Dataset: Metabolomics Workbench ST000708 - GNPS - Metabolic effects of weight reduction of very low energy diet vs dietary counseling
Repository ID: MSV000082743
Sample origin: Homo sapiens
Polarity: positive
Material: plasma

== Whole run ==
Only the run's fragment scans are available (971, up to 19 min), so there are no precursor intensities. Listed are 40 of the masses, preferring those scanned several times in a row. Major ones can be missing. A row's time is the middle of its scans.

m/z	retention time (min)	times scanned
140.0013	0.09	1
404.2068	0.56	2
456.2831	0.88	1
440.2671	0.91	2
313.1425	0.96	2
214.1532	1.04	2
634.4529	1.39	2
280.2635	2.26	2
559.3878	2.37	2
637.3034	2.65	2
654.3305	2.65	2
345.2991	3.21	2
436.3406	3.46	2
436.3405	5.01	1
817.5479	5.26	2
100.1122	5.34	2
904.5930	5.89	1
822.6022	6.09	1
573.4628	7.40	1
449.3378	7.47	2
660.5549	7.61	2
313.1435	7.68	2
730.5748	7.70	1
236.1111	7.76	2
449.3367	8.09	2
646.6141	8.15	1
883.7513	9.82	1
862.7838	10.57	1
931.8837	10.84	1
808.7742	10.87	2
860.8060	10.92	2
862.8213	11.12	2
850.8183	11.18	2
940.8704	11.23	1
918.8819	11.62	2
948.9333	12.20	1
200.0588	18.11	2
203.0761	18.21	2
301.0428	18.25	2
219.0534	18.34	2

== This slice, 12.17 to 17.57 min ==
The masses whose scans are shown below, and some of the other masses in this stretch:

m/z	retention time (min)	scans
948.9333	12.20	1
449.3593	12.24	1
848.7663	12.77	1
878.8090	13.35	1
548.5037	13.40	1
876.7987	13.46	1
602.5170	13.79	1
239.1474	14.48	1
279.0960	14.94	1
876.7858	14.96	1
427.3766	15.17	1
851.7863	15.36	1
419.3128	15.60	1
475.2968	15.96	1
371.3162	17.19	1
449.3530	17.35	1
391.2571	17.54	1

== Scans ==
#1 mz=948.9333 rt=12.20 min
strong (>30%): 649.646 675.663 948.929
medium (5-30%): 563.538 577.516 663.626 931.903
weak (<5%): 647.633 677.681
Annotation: Best ion formula, uncertain: C61H122NO5+.
Assigned peaks: m/z 563.538 C37H71O3+; m/z 649.646 C43H85O3+; m/z 663.626 C43H83O4+; m/z 675.663 C45H87O3+; m/z 931.903 C61H119O5+; m/z 948.929 C61H122NO5+ precursor

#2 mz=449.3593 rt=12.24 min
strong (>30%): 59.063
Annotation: Composition C26H50NaO4+; not identified further. This ion alone may not settle the call.

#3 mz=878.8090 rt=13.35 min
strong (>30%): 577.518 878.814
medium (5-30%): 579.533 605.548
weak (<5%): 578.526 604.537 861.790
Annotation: Best ion formula, uncertain: C55H106NO6+.

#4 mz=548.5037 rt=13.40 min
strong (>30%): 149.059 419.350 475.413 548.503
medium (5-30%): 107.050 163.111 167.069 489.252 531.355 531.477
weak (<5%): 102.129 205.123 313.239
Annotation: [M+NH4]+ of C35H62O3; probably Irganox 1076, CCCCCCCCCCCCCCCCCCOC(=O)CCc1cc(C(C)(C)C)c(O)c(C(C)(C)C)c1 or a near isomer. (p = 0.87). Class: Fatty Acyls.
Candidates for C35H62O3 [M+NH4]+, with the chance of each: Irganox 1076, CCCCCCCCCCCCCCCCCCOC(=O)CCc1cc(C(C)(C)C)c(O)c(C(C)(C)C)c1: 0.39; octadecyl 3-(2,3-ditert-butyl-4-hydroxyphenyl)propanoate, CCCCCCCCCCCCCCCCCCOC(=O)CCc1ccc(O)c(C(C)(C)C)c1C(C)(C)C: 0.03; something else: 0.58
Assigned peaks: m/z 107.050 C7H7O+; m/z 149.059 C9H9O2+; m/z 163.111 C11H15O+; m/z 167.069 C9H11O3+; m/z 419.350 C27H47O3+; m/z 475.413 C31H55O3+; m/z 531.477 C35H63O3+; m/z 548.503 C35H66NO3+ precursor

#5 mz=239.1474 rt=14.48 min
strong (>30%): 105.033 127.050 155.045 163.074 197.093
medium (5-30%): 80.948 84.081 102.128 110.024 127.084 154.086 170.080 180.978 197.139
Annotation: Low-mass fragments fit 102.128 C6H16N+, 84.081 C5H10N+. Possible markers: 84.081 (lysine or pipecolate immonium). Formula: undetermined. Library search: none.

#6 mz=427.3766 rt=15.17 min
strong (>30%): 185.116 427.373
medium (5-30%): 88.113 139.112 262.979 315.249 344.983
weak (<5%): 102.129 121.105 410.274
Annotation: Low-mass fragments fit 88.113 C5H14N+. Candidate ion formulas, none certain: C26H51O4+, score 0.20. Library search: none.

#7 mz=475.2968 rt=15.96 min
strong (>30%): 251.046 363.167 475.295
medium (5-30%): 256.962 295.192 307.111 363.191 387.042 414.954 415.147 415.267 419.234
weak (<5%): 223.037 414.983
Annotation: Best ion formula, uncertain: C28H44O4P+. This spectrum alone may not be enough to confirm it.

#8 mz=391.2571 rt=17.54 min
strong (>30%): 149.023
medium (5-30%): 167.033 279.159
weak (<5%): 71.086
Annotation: Candidate ion formulas, none certain: C22H35N2O4+, score 0.28. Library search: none.

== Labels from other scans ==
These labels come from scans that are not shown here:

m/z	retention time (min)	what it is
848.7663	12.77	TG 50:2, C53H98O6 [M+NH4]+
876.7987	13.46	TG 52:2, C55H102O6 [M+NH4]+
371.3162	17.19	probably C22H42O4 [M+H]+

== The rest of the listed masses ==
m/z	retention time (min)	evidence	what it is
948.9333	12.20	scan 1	tentatively C61H122NO5+
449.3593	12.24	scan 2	probably C26H50NaO4+
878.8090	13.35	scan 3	perhaps an isotope peak of C55H106NO6+
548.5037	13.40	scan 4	likely Irganox 1076 or an isomer, C35H62O3 [M+NH4]+, usually a lab contaminant
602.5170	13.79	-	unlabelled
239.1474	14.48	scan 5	unlabelled
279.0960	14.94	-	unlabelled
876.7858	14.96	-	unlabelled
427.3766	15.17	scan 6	unlabelled
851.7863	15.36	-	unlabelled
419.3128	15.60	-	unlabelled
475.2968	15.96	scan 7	tentatively C28H44O4P+
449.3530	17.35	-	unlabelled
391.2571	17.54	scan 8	unlabelled